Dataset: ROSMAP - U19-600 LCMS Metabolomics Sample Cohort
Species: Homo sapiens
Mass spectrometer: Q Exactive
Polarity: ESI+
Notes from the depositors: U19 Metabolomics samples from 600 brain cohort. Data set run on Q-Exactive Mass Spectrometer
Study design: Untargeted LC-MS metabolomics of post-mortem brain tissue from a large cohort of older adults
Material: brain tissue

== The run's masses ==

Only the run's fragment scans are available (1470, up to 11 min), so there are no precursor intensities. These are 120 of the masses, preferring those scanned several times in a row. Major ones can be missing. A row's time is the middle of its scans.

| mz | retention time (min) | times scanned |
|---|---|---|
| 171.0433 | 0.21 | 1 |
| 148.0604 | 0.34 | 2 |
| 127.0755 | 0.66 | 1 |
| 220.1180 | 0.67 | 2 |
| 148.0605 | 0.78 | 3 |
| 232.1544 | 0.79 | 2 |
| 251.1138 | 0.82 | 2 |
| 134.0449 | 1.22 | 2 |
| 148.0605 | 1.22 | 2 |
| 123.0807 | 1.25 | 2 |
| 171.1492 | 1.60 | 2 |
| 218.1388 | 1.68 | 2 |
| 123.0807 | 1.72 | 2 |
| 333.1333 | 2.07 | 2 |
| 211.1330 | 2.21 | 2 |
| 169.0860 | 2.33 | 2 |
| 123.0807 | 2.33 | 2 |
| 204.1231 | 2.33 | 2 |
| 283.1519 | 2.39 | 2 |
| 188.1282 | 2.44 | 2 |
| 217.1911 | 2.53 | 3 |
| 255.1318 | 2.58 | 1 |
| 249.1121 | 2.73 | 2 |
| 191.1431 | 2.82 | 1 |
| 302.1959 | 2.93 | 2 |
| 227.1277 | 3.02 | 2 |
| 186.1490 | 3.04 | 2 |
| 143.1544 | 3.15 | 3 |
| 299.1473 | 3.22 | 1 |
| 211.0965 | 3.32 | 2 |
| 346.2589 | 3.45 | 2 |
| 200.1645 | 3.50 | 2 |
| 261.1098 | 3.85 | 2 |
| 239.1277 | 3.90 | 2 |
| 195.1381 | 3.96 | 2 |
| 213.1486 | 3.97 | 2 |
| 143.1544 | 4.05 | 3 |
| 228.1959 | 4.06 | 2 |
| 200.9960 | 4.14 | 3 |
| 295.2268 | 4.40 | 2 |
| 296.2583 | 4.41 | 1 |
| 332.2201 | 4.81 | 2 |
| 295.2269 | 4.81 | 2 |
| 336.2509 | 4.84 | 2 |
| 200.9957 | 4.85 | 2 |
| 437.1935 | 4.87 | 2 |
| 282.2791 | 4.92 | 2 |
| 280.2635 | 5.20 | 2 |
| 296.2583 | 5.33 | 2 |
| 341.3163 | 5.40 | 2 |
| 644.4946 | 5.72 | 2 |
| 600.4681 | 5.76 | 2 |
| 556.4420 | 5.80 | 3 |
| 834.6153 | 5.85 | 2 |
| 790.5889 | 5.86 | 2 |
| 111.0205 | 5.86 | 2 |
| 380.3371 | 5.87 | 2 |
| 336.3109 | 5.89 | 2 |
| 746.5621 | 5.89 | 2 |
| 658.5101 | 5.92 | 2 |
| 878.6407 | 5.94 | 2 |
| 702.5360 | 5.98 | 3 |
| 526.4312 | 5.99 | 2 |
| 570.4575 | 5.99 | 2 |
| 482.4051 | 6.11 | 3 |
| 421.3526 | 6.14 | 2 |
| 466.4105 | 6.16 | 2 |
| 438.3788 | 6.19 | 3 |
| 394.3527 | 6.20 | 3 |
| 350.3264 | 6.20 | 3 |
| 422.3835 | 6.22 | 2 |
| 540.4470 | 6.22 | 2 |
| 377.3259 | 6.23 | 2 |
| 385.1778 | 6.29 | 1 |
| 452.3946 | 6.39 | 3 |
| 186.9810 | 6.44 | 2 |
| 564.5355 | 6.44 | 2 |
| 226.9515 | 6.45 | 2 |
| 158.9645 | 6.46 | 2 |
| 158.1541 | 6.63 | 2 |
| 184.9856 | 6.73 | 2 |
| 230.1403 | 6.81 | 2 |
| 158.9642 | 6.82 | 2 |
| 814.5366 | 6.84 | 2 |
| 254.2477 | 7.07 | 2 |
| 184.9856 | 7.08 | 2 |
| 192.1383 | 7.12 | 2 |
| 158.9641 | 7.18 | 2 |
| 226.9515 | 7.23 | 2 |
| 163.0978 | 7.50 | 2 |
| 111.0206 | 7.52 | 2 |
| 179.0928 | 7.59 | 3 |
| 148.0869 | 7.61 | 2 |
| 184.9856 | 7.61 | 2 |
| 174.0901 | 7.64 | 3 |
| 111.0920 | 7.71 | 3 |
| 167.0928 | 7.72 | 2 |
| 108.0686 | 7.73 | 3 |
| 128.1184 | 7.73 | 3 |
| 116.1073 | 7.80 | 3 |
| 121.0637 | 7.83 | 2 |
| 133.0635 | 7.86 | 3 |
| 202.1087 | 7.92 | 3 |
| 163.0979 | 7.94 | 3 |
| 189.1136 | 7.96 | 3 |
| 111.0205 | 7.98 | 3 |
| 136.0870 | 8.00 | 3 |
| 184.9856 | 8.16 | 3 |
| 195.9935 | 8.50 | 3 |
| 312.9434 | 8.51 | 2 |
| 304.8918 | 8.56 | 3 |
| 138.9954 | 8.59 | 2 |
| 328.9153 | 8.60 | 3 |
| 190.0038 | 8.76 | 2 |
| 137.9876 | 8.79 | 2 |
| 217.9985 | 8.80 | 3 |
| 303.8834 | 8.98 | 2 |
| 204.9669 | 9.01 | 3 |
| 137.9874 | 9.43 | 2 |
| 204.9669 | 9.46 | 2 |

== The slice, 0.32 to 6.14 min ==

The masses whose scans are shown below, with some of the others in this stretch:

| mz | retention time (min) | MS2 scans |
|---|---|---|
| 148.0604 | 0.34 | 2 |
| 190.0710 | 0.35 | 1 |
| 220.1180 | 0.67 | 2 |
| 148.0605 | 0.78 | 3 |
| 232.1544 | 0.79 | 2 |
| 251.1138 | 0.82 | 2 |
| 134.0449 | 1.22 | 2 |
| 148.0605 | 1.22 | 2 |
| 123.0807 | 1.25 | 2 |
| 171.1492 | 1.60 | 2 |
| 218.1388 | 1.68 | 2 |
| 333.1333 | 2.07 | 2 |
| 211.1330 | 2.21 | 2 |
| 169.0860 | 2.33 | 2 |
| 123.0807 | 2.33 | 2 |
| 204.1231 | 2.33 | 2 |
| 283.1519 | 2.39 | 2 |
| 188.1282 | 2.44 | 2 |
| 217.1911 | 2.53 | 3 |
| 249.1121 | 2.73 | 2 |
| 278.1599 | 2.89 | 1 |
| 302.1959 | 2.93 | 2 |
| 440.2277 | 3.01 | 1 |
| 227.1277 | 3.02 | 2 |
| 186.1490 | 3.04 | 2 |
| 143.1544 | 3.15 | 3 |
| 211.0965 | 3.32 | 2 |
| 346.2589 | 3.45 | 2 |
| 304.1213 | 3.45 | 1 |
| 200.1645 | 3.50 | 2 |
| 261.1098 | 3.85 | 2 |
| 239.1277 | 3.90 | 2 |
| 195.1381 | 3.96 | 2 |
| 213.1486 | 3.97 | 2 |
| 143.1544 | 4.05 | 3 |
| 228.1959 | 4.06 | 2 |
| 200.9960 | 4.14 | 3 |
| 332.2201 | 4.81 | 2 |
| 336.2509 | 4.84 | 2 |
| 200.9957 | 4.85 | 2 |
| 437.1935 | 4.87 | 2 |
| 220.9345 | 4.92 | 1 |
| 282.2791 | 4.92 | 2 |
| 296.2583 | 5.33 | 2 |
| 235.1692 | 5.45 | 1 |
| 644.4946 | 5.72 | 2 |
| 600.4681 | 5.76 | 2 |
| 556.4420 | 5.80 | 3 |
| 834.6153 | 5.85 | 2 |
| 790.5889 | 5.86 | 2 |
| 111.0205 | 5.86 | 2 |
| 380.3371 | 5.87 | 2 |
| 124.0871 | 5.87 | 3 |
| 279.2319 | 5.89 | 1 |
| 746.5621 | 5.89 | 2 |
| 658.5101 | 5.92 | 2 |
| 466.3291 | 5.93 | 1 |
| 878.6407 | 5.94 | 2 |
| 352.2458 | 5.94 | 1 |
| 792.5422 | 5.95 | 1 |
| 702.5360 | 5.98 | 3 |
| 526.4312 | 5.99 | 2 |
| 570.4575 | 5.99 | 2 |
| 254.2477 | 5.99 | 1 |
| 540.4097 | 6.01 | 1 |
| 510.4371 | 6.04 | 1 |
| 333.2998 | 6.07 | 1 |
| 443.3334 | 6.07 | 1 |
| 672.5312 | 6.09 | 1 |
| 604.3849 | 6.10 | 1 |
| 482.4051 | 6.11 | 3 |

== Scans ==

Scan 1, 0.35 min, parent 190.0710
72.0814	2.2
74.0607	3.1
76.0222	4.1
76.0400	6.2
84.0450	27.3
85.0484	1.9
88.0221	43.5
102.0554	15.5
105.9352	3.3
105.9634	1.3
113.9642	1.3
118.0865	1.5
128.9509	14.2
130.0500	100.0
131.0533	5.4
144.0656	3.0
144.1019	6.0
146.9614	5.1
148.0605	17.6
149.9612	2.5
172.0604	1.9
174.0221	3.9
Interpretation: C7H12NO5+; most likely C7H11NO5 as [M+H]+. No structure assigned. Class: Carboxylic acids and derivatives.
Peak assignments:
m/z 76.0400 C2H6NO2+ (loss of C5H6O3)
m/z 84.0450 C4H6NO+ (loss of C3H6O4)
m/z 102.0554 C4H8NO2+ (loss of C3H4O3)
m/z 130.0500 C5H8NO3+ (loss of C2H4O2)
m/z 148.0605 C5H10NO4+ (loss of C2H2O)
Chance of each structure for C7H11NO5 [M+H]+:
N-acetyl-dl-glutamic acid, CC(=O)NC(CCC(=O)O)C(=O)O (37%)
other (63%)

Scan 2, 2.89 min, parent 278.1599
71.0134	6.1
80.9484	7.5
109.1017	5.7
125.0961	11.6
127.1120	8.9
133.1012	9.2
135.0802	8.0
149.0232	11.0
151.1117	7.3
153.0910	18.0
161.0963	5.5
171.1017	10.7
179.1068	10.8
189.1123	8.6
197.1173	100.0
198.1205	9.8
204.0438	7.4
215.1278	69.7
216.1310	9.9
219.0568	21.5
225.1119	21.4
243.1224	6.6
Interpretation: C12H24NO6+; most likely C12H20O6 as [M+NH4]+. No structure assigned.
Peak assignments:
m/z 71.0134 C3H3O2+
m/z 109.1017 C8H13+ (loss of C4H11NO6)
m/z 125.0961 C8H13O+ (loss of C4H11NO5)
m/z 127.1120 C8H15O+ (loss of C4H9NO5)
m/z 133.1012 C10H13+
m/z 135.0802 C9H11O+
m/z 149.0232 C8H5O3+
m/z 151.1117 C10H15O+
m/z 153.0910 C9H13O2+
m/z 161.0963 C11H13O+
m/z 171.1017 C9H15O3+ (loss of C3H9NO3)
m/z 179.1068 C11H15O2+
m/z 189.1123 C9H17O4+ (loss of C3H7NO2)
m/z 197.1173 C11H17O3+
m/z 215.1278 C11H19O4+ (loss of CH5NO2)
m/z 225.1119 C12H17O4+ (loss of 2 H2O + NH3)
m/z 243.1224 C12H19O5+ (loss of H2O + NH3)
Chance of each structure for C12H20O6 [M+NH4]+:
O=C(O)CCCCCCCC(=O)CC(O)C(=O)O (in silico) (14%)
8-[(2S,4S)-2,4-dihydroxy-3-oxooxolan-2-yl]octanoic acid, O=C(O)CCCCCCCC1(O)OCC(O)C1=O (9%)
other (77%)

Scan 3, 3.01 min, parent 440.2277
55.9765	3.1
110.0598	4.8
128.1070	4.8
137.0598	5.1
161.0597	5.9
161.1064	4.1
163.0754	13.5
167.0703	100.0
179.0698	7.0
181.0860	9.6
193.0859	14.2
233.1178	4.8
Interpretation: C22H34NO8+; most likely C22H30O8 as [M+NH4]+. No structure assigned.
Peak assignments:
m/z 137.0598 C8H9O2+
m/z 161.0597 C10H9O2+
m/z 163.0754 C10H11O2+
m/z 167.0703 C9H11O3+
m/z 179.0698 C10H11O3+
m/z 181.0860 C10H13O3+
m/z 193.0859 C11H13O3+
m/z 233.1178 C14H17O3+
Chance of each structure for C22H30O8 [M+NH4]+:
5,5'-Dimethoxysecoisolariciresinol, COc1cc(CC(CO)C(CO)Cc2cc(OC)c(O)c(OC)c2)cc(OC)c1O (34%)
COc1cc(CC(O)C(O)CC(O)CCc2cc(OC)c(O)c(OC)c2)ccc1O (5%)
other (61%)

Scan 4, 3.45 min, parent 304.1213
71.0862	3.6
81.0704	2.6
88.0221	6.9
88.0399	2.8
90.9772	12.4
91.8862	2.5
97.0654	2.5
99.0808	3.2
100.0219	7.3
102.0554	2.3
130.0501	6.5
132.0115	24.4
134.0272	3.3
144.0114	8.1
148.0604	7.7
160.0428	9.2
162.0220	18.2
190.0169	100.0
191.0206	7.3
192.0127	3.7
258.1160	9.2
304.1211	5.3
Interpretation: C13H22NO5S+; most likely C13H21NO5S as [M+H]+. No structure assigned. Class: Carboxylic acids and derivatives.
Peak assignments:
m/z 88.0221 C3H6NS+
m/z 100.0219 C4H6NS+
m/z 130.0501 C5H8NO3+ (loss of C8H14O2S)
m/z 132.0115 C4H6NO2S+ (loss of C9H16O3)
m/z 144.0114 C5H6NO2S+ (loss of C8H16O3)
m/z 148.0604 C5H10NO4+ (loss of C8H12OS)
m/z 160.0428 C6H10NO2S+ (loss of C7H12O3)
m/z 162.0220 C5H8NO3S+ (loss of C8H14O2)
m/z 190.0169 C6H8NO4S+ (loss of C7H14O)
m/z 258.1160 C12H20NO3S+ (loss of CH2O2)
m/z 304.1211 precursor
Chance of each structure for C13H21NO5S [M+H]+:
CCCCCC(=O)CC(C(=O)O)N1CSCC1C(=O)O (in silico) (12%)
other (88%)

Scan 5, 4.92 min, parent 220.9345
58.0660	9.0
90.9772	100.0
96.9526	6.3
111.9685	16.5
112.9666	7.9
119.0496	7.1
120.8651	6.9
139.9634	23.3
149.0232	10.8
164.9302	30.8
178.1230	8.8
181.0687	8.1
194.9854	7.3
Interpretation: Likely inorganic or metal-containing ion.

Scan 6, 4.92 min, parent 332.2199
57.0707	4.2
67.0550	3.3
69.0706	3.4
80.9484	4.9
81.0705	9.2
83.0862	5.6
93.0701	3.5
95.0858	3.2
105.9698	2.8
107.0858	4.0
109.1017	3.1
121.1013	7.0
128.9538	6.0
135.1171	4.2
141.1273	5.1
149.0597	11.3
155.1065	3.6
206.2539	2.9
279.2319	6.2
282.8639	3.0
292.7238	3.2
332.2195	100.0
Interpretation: Ion formula probably C18H31NNaO3+. This scan alone may not settle the call.
Peak assignments:
m/z 57.0707 C4H9+
m/z 67.0550 C5H7+
m/z 69.0706 C5H9+
m/z 81.0705 C6H9+
m/z 83.0862 C6H11+
m/z 93.0701 C7H9+
m/z 95.0858 C7H11+
m/z 107.0858 C8H11+
m/z 109.1017 C8H13+
m/z 121.1013 C9H13+
m/z 135.1171 C10H15+ (loss of C8H16NNaO3)
m/z 141.1273 C9H17O+ (loss of C9H14NNaO2)
m/z 149.0597 C9H9O2+
m/z 155.1065 C9H15O2+ (loss of C9H16NNaO)
m/z 279.2319 C18H31O2+ (loss of NNaO)
m/z 332.2195 precursor

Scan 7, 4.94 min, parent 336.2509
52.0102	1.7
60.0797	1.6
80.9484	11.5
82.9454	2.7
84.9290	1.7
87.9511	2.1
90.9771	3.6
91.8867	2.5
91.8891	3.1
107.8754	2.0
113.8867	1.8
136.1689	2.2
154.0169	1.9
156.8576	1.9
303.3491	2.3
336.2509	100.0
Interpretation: Ion formula probably C18H35NNaO3+. This scan alone may not settle the call.

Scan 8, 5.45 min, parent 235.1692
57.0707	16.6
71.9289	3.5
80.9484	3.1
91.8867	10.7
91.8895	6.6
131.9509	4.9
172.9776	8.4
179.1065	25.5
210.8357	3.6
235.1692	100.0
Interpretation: C15H23O2+; most likely C15H22O2 as [M+H]+. No structure assigned.
Peak assignments:
m/z 57.0707 C4H9+ (loss of C11H14O2)
m/z 179.1065 C11H15O2+ (loss of C4H8)
m/z 235.1692 precursor
Chance of each structure for C15H22O2 [M+H]+:
3,5-Ditert-butyl-4-hydroxybenzaldehyde, CC(C)(C)c1cc(C=O)cc(C(C)(C)C)c1O (31%)
3,5-Di-tert-butylsalicylaldehyde, CC(C)(C)c1cc(C=O)c(O)c(C(C)(C)C)c1 (11%)
other (58%)

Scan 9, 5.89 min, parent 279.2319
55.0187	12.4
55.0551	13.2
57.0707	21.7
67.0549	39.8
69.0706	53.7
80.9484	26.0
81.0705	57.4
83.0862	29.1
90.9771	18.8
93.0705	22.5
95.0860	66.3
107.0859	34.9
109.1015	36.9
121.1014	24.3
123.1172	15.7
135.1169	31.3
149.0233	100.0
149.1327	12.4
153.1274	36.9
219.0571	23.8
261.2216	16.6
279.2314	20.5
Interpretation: The ion is C18H31O2+. Class: Fatty Acyls.
Peak assignments:
m/z 55.0187 C3H3O+
m/z 55.0551 C4H7+
m/z 57.0707 C4H9+
m/z 67.0549 C5H7+
m/z 69.0706 C5H9+
m/z 81.0705 C6H9+ (loss of C12H22O2)
m/z 83.0862 C6H11+ (loss of C12H20O2)
m/z 93.0705 C7H9+ (loss of C11H22O2)
m/z 95.0860 C7H11+ (loss of C11H20O2)
m/z 107.0859 C8H11+ (loss of C10H20O2)
m/z 109.1015 C8H13+ (loss of C10H18O2)
m/z 121.1014 C9H13+ (loss of C9H18O2)
m/z 123.1172 C9H15+ (loss of C9H16O2)
m/z 135.1169 C10H15+ (loss of C8H16O2)
m/z 149.1327 C11H17+ (loss of C7H14O2)
m/z 153.1274 C10H17O+ (loss of C8H14O)
m/z 261.2216 C18H29O+ (loss of H2O)
m/z 279.2314 precursor

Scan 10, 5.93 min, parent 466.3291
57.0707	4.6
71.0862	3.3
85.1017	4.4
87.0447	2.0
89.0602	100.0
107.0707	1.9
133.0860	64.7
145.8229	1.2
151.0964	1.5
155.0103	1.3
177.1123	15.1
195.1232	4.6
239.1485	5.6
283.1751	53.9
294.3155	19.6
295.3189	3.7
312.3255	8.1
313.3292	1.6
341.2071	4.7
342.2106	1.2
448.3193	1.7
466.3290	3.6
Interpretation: A weak lead: LPE O-18:1, C23H48NO6P, [M+H]+.
Peak assignments:
m/z 57.0707 C4H9+
m/z 85.1017 C6H13+
m/z 294.3155 C20H40N+ (loss of C3H9O6P)
m/z 466.3290 precursor

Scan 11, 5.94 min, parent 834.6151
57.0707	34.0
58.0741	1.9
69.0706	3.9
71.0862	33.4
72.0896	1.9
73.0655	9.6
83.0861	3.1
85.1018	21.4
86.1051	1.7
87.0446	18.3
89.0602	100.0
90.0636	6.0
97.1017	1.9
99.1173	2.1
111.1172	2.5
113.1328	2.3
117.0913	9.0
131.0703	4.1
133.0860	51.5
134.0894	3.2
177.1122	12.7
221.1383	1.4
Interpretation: C41H88NO15+; most likely C41H84O15 as [M+NH4]+. No structure assigned. Class: Organooxygen compounds.
Peak assignments:
m/z 57.0707 C4H9+
m/z 71.0862 C5H11+
m/z 73.0655 C4H9O+
m/z 85.1018 C6H13+
m/z 87.0446 C4H7O2+
m/z 89.0602 C4H9O2+
m/z 117.0913 C6H13O2+
m/z 131.0703 C6H11O3+
m/z 133.0860 C6H13O3+
m/z 177.1122 C8H17O4+
Chance of each structure for C41H84O15 [M+NH4]+:
CCCCCCCCCCCCCOCCOCCOCCOCCOCCOCCOCCOCCOCCOCCOCCOCCOCCOCCO (28%)
CC(C)CCCCCCCCCCOCCOCCOCCOCCOCCOCCOCCOCCOCCOCCOCCOCCOCCOCCO (6%)
other (66%)

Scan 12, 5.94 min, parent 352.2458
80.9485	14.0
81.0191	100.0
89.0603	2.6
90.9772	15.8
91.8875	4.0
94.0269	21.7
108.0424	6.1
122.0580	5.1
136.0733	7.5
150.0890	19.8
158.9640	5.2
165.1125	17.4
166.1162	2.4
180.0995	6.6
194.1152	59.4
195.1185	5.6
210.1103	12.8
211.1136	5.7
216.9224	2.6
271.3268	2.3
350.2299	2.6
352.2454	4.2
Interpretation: C18H35NNaO4+; most likely C18H35NO4 as [M+Na]+. No structure assigned.
Peak assignments:
m/z 94.0269 C3H5NNaO+
m/z 108.0424 C4H7NNaO+
m/z 122.0580 C5H9NNaO+
m/z 136.0733 C6H11NNaO+
m/z 150.0890 C7H13NNaO+
m/z 165.1125 C7H17O4+ (loss of C11H18NNa)
m/z 180.0995 C8H15NNaO2+ (loss of C10H20O2)
m/z 194.1152 C9H17NNaO2+ (loss of C9H18O2)
m/z 210.1103 C9H17NNaO3+ (loss of C9H18O)
m/z 352.2454 precursor
Chance of each structure for C18H35NO4 [M+Na]+:
CCCCCCCCC1OOC(CCCCCCCC(N)=O)O1 (in silico) (19%)
other (81%)

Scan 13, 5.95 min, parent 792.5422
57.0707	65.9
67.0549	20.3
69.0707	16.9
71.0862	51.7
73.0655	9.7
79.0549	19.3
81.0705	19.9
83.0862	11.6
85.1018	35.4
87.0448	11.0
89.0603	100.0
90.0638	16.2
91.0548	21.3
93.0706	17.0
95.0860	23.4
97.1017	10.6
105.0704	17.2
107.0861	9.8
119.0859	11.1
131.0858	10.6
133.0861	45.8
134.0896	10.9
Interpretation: Fragments with one fitting formula: 133.0861 C6H13O3+, 131.0858 C10H11+, 119.0859 C9H11+, 107.0861 C8H11+, 105.0704 C8H9+, 97.1017 C7H13+, 95.0860 C7H11+, 91.0548 C7H7+, 89.0603 C4H9O2+, 85.1018 C6H13+, 81.0705 C6H9+. Commonly read as 133.0861 (polyethylene glycol unit), 91.0548 (benzyl or tropylium), 89.0603 (polyethylene glycol unit), though other structures fit. No formula scored well. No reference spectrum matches.

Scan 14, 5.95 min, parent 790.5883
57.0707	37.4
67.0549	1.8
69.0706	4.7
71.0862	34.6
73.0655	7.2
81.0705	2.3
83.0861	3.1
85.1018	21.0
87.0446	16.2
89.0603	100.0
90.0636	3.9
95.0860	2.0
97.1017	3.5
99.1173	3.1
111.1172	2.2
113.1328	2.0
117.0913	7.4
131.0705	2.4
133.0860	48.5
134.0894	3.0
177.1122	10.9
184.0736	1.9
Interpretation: C39H84NO14+; most likely C39H80O14 as [M+NH4]+. No structure assigned. Class: Organooxygen compounds.
Peak assignments:
m/z 57.0707 C4H9+
m/z 69.0706 C5H9+
m/z 71.0862 C5H11+
m/z 73.0655 C4H9O+
m/z 85.1018 C6H13+
m/z 87.0446 C4H7O2+
m/z 89.0603 C4H9O2+
m/z 117.0913 C6H13O2+
m/z 133.0860 C6H13O3+
m/z 177.1122 C8H17O4+
Chance of each structure for C39H80O14 [M+NH4]+:
CCCCCCCCCCCCCOCCOCCOCCOCCOCCOCCOCCOCCOCCOCCOCCOCCOCCO (26%)
CC(C)CCCCCCCCCCOCCOCCOCCOCCOCCOCCOCCOCCOCCOCCOCCOCCOCCO (5%)
other (69%)

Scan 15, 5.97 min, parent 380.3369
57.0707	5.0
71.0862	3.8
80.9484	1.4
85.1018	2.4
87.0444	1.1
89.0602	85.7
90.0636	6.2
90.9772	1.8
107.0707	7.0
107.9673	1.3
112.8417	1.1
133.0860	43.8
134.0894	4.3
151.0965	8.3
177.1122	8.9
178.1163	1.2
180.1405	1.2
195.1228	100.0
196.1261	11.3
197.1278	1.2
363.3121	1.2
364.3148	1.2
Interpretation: Tentatively 3,6,9,12-Tetraoxatetracosan-1-ol, CCCCCCCCCCCCOCCOCCOCCOCCO or a related isomer (C20H42O5, [M+NH4]+). Class: Organooxygen compounds.
Peak assignments:
m/z 57.0707 C4H9+
m/z 107.0707 C4H11O3+
m/z 151.0965 C6H15O4+
m/z 195.1228 C8H19O5+ (loss of C12H27N)

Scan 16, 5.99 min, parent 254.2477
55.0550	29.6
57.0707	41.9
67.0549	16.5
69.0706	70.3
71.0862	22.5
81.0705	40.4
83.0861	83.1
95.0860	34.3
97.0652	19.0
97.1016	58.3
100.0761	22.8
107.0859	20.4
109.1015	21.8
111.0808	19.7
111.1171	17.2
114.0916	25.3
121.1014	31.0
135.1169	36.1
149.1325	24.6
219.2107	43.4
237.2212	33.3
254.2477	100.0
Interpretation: C16H32NO+; most likely C16H31NO as [M+H]+. No structure assigned. Class: Fatty Acyls.
Peak assignments:
m/z 55.0550 C4H7+ (loss of C12H25NO)
m/z 57.0707 C4H9+ (loss of C12H23NO)
m/z 67.0549 C5H7+ (loss of C11H25NO)
m/z 69.0706 C5H9+ (loss of C11H23NO)
m/z 71.0862 C5H11+ (loss of C11H21NO)
m/z 81.0705 C6H9+ (loss of C10H23NO)
m/z 83.0861 C6H11+ (loss of C10H21NO)
m/z 95.0860 C7H11+ (loss of C9H21NO)
m/z 97.0652 C6H9O+ (loss of C10H23N)
m/z 97.1016 C7H13+ (loss of C9H19NO)
m/z 100.0761 C5H10NO+ (loss of C11H22)
m/z 107.0859 C8H11+
m/z 109.1015 C8H13+ (loss of C8H19NO)
m/z 111.0808 C7H11O+ (loss of C9H21N)
m/z 111.1171 C8H15+ (loss of C8H17NO)
m/z 114.0916 C6H12NO+ (loss of C10H20)
m/z 121.1014 C9H13+
m/z 135.1169 C10H15+
m/z 219.2107 C16H27+ (loss of H2O + NH3)
m/z 237.2212 C16H29O+ (loss of NH3)
m/z 254.2477 precursor

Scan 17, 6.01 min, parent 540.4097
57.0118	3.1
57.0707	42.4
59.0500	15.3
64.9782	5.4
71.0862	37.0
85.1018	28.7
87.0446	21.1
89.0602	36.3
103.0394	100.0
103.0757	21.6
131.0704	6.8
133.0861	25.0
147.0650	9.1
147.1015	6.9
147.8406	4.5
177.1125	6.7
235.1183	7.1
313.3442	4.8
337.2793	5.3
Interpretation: Tentatively CCCCCCCCCCCCCOCCOCCOCCOCCOCCOCCOCC(=O)O or a related isomer (C27H54O9, [M+NH4]+).
Peak assignments:
m/z 57.0707 C4H9+
m/z 59.0500 C3H7O+
m/z 71.0862 C5H11+
m/z 85.1018 C6H13+
m/z 87.0446 C4H7O2+
m/z 89.0602 C4H9O2+
m/z 103.0394 C4H7O3+
m/z 103.0757 C5H11O2+
m/z 131.0704 C6H11O3+
m/z 133.0861 C6H13O3+
m/z 147.0650 C6H11O4+
m/z 147.1015 C7H15O3+
m/z 177.1125 C8H17O4+
m/z 235.1183 C10H19O6+

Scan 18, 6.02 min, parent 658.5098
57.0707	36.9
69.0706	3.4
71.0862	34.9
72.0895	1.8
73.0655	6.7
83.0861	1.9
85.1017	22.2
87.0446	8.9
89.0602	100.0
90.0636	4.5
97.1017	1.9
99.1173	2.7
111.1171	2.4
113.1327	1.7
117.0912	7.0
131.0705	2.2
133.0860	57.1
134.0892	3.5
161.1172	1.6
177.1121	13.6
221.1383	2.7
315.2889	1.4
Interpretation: Tentatively C13-Alcohol-10-ethoxylate, CCCCCCCCCCCCCOCCOCCOCCOCCOCCOCCOCCOCCOCCOCCO or a related isomer (C33H68O11, [M+NH4]+).
Peak assignments:
m/z 57.0707 C4H9+
m/z 71.0862 C5H11+
m/z 73.0655 C4H9O+
m/z 85.1017 C6H13+
m/z 87.0446 C4H7O2+
m/z 89.0602 C4H9O2+
m/z 117.0912 C6H13O2+
m/z 133.0860 C6H13O3+
m/z 177.1121 C8H17O4+
Chance of each structure for C33H68O11 [M+NH4]+:
C13-Alcohol-10-ethoxylate, CCCCCCCCCCCCCOCCOCCOCCOCCOCCOCCOCCOCCOCCOCCO (38%)
CC(C)CCCCCCCCCCOCCOCCOCCOCCOCCOCCOCCOCCOCCOCCO (4%)
other (58%)

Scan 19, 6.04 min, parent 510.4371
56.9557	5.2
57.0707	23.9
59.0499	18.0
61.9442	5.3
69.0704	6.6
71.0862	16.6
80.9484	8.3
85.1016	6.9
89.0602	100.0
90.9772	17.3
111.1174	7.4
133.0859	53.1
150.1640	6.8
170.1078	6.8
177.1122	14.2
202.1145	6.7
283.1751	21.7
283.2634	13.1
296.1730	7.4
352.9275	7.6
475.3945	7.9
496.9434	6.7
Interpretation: Tentatively CCCCCCCCCCCCCCCOCCOCCOCCOCCOCCOCCO or a related isomer (C27H56O7, [M+NH4]+). Class: Organooxygen compounds.
Peak assignments:
m/z 57.0707 C4H9+
m/z 59.0499 C3H7O+
m/z 69.0704 C5H9+
m/z 71.0862 C5H11+
m/z 85.1016 C6H13+
m/z 111.1174 C8H15+
m/z 283.1751 C12H27O7+

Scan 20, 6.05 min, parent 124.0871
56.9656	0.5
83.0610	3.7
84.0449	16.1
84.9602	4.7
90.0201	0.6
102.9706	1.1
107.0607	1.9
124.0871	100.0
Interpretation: Ion formula probably C6H10N3+.

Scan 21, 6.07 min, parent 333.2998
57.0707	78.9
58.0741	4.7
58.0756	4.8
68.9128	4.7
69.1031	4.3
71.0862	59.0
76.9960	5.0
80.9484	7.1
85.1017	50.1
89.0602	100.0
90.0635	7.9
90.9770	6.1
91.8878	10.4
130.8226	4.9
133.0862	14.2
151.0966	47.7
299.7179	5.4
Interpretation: Tentatively 2-[2-(2-tridecoxyethoxy)ethoxy]ethanol, CCCCCCCCCCCCCOCCOCCOCCO or a related isomer (C19H40O4, [M+H]+). Class: Organooxygen compounds.
Peak assignments:
m/z 57.0707 C4H9+
m/z 71.0862 C5H11+
m/z 85.1017 C6H13+
m/z 151.0966 C6H15O4+ (loss of C13H26)

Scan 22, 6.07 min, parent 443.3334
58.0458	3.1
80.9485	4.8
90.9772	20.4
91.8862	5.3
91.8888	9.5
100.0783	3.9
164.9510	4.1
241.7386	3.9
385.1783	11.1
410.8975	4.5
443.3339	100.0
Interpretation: The ion is C23H48NaO6+. This ion alone may not settle the call.

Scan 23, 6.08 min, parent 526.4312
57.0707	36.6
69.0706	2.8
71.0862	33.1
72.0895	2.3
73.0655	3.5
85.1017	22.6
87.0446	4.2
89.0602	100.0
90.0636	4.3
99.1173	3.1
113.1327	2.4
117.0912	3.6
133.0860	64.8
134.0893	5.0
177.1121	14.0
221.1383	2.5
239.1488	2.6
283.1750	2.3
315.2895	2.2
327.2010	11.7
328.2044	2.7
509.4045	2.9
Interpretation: Tentatively CCCCCCCCCCCCCOCCOCCOCCOCCOCCOCCOCCO or a related isomer (C27H56O8, [M+NH4]+).
Peak assignments:
m/z 57.0707 C4H9+
m/z 71.0862 C5H11+
m/z 85.1017 C6H13+
m/z 87.0446 C4H7O2+
m/z 327.2010 C14H31O8+ (loss of C13H29N)

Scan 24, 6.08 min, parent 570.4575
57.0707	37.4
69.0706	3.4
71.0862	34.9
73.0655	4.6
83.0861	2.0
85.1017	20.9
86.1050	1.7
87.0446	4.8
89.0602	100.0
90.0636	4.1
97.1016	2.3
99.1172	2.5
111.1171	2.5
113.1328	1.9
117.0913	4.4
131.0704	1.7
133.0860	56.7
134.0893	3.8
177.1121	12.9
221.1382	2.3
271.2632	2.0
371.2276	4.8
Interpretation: Tentatively CCCCCCCCCCCCCOCCOCCOCCOCCOCCOCCOCCOCCO or a related isomer (C29H60O9, [M+NH4]+). Class: Organooxygen compounds.
Peak assignments:
m/z 57.0707 C4H9+
m/z 71.0862 C5H11+
m/z 73.0655 C4H9O+
m/z 85.1017 C6H13+
m/z 87.0446 C4H7O2+
m/z 89.0602 C4H9O2+
m/z 117.0913 C6H13O2+
m/z 133.0860 C6H13O3+
m/z 177.1121 C8H17O4+
m/z 371.2276 C16H35O9+ (loss of C13H29N)
Chance of each structure for C29H60O9 [M+NH4]+:
CCCCCCCCCCCCCOCCOCCOCCOCCOCCOCCOCCOCCO (41%)
CC(C)CCCCCCCCCCOCCOCCOCCOCCOCCOCCOCCOCCO (10%)
other (49%)

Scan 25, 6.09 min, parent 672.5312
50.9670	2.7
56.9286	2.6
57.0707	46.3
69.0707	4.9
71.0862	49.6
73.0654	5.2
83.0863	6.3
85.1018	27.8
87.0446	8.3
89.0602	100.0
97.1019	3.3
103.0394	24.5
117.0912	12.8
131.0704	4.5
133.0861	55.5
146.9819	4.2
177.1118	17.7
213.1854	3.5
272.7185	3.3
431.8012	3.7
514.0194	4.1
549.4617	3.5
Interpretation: Fragments with one fitting formula: 133.0861 C6H13O3+, 117.0912 C6H13O2+, 103.0394 C4H7O3+, 89.0602 C4H9O2+, 87.0446 C4H7O2+, 85.1018 C6H13+. Commonly read as 133.0861 (polyethylene glycol unit), 89.0602 (polyethylene glycol unit), though other structures fit. No formula scored well. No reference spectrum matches.

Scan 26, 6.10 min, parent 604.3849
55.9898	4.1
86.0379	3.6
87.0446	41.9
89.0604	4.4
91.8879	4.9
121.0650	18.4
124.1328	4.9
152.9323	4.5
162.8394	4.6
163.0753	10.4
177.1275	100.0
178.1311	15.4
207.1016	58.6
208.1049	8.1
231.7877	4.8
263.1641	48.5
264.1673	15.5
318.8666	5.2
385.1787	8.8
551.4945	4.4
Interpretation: [M+NH4]+ of C34H50O8, probably Cc1cc(CCC(=O)OCCOCCOCCOC(=O)CCc2cc(C)c(O)c(C(C)(C)C)c2)cc(C(C)(C)C)c1O. Class: Benzene and substituted derivatives.
Peak assignments:
m/z 87.0446 C4H7O2+
m/z 121.0650 C8H9O+
m/z 163.0753 C10H11O2+
m/z 177.1275 C12H17O+
m/z 207.1016 C12H15O3+
m/z 263.1641 C16H23O3+
Chance of each structure for C34H50O8 [M+NH4]+:
Cc1cc(CCC(=O)OCCOCCOCCOC(=O)CCc2cc(C)c(O)c(C(C)(C)C)c2)cc(C(C)(C)C)c1O (84%)
other (16%)

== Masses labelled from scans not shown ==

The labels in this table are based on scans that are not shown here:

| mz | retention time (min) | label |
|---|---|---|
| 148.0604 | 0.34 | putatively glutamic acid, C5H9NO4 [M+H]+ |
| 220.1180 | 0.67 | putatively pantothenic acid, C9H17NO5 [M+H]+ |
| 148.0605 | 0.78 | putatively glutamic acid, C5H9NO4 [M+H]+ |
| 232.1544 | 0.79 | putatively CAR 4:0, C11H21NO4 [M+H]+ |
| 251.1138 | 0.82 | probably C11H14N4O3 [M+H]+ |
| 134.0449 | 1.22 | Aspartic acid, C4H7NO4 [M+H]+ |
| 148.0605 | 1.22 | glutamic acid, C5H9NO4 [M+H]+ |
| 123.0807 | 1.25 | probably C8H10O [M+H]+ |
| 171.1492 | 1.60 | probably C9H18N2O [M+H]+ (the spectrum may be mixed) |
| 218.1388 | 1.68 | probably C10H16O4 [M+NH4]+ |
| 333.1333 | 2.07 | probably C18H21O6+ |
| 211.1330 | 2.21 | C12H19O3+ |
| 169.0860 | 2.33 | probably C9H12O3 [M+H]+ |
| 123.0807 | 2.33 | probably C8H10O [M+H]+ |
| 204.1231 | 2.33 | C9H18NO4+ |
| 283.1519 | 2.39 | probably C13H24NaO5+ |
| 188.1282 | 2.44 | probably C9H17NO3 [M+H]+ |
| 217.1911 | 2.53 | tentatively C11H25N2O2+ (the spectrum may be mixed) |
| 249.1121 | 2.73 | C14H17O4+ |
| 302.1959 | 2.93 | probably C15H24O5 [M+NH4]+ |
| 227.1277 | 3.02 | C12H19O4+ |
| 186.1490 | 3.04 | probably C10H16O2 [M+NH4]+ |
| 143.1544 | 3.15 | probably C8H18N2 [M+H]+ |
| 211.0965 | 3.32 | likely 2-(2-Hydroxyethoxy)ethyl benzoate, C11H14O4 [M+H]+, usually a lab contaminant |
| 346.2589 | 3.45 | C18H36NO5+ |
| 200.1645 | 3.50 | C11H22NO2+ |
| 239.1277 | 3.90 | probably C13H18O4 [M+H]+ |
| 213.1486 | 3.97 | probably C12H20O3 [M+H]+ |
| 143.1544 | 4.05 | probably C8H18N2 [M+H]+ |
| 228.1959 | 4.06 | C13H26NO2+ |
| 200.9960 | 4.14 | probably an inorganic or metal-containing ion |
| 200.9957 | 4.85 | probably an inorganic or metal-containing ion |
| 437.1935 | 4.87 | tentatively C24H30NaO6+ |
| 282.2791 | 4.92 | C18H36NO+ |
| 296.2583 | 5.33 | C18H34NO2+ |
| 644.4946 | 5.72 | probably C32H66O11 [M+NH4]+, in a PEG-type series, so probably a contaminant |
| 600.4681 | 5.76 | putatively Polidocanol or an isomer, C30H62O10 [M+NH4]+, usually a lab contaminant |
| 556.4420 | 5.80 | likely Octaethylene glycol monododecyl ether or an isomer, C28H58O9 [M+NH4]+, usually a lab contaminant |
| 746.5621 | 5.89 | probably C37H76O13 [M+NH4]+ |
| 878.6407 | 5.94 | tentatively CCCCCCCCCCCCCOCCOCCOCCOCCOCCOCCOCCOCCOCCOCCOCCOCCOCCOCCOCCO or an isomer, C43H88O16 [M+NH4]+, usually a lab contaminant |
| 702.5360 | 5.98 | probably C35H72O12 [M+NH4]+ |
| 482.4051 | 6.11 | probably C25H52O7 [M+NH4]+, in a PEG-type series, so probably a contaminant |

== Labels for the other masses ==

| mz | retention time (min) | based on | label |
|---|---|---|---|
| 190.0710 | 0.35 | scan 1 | probably C7H11NO5 [M+H]+ |
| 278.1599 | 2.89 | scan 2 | probably C12H20O6 [M+NH4]+ |
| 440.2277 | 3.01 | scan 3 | probably C22H30O8 [M+NH4]+ |
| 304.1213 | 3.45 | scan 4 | probably C13H21NO5S [M+H]+ |
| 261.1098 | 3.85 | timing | probably [M+Na]+ of the molecule that gives 239.1277 (C13H18O4) |
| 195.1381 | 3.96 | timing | probably [M+H-H2O]+ of the molecule that gives 213.1486 (C12H20O3) |
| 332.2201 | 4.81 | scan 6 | tentatively C18H31NNaO3+ |
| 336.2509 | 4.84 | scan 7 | tentatively C18H35NNaO3+ |
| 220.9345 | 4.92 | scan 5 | probably an inorganic or metal-containing ion |
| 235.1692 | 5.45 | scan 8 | probably C15H22O2 [M+H]+ |
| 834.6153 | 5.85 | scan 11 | probably C41H84O15 [M+NH4]+ |
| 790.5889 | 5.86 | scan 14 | probably C39H80O14 [M+NH4]+ |
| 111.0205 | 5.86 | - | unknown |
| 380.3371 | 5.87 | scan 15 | tentatively 3,6,9,12-Tetraoxatetracosan-1-ol or an isomer, C20H42O5 [M+NH4]+, usually a lab contaminant |
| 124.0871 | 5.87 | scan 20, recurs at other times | tentatively C6H10N3+ (perhaps background, or a peak's tail) |
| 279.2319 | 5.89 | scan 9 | C18H31O2+ |
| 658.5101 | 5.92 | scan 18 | tentatively C13-Alcohol-10-ethoxylate or an isomer, C33H68O11 [M+NH4]+, usually a lab contaminant |
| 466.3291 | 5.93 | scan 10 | tentatively LPE O-18:1, C23H48NO6P [M+H]+ |
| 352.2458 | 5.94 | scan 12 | probably C18H35NO4 [M+Na]+ |
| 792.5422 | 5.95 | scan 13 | unknown |
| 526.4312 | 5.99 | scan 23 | tentatively CCCCCCCCCCCCCOCCOCCOCCOCCOCCOCCOCCO or an isomer, C27H56O8 [M+NH4]+, usually a lab contaminant |
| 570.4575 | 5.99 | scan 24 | tentatively CCCCCCCCCCCCCOCCOCCOCCOCCOCCOCCOCCOCCO or an isomer, C29H60O9 [M+NH4]+, usually a lab contaminant |
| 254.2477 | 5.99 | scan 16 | probably C16H31NO [M+H]+ |
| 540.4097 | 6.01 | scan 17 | tentatively CCCCCCCCCCCCCOCCOCCOCCOCCOCCOCCOCC(=O)O or an isomer, C27H54O9 [M+NH4]+, usually a lab contaminant |
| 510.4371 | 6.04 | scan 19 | tentatively CCCCCCCCCCCCCCCOCCOCCOCCOCCOCCOCCO or an isomer, C27H56O7 [M+NH4]+, usually a lab contaminant |
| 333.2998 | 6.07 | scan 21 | tentatively 2-[2-(2-tridecoxyethoxy)ethoxy]ethanol or an isomer, C19H40O4 [M+H]+, usually a lab contaminant |
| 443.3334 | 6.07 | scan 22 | probably C23H48NaO6+ |
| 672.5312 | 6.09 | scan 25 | unknown |
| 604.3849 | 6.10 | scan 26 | likely Cc1cc(CCC(=O)OCCOCCOCCOC(=O)CCc2cc(C)c(O)c(C(C)(C)C)c2)cc(C(C)(C)C)c1O, C34H50O8 [M+NH4]+, usually a lab contaminant |

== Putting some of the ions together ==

- At 3.90 min, 2 masses probably come from one molecule, C13H18O4: 239.1277 [M+H]+ and 261.1098 [M+Na]+.
- At 3.97 min, 2 masses probably come from one molecule, C12H20O3: 213.1486 [M+H]+ and 195.1381 [M+H-H2O]+.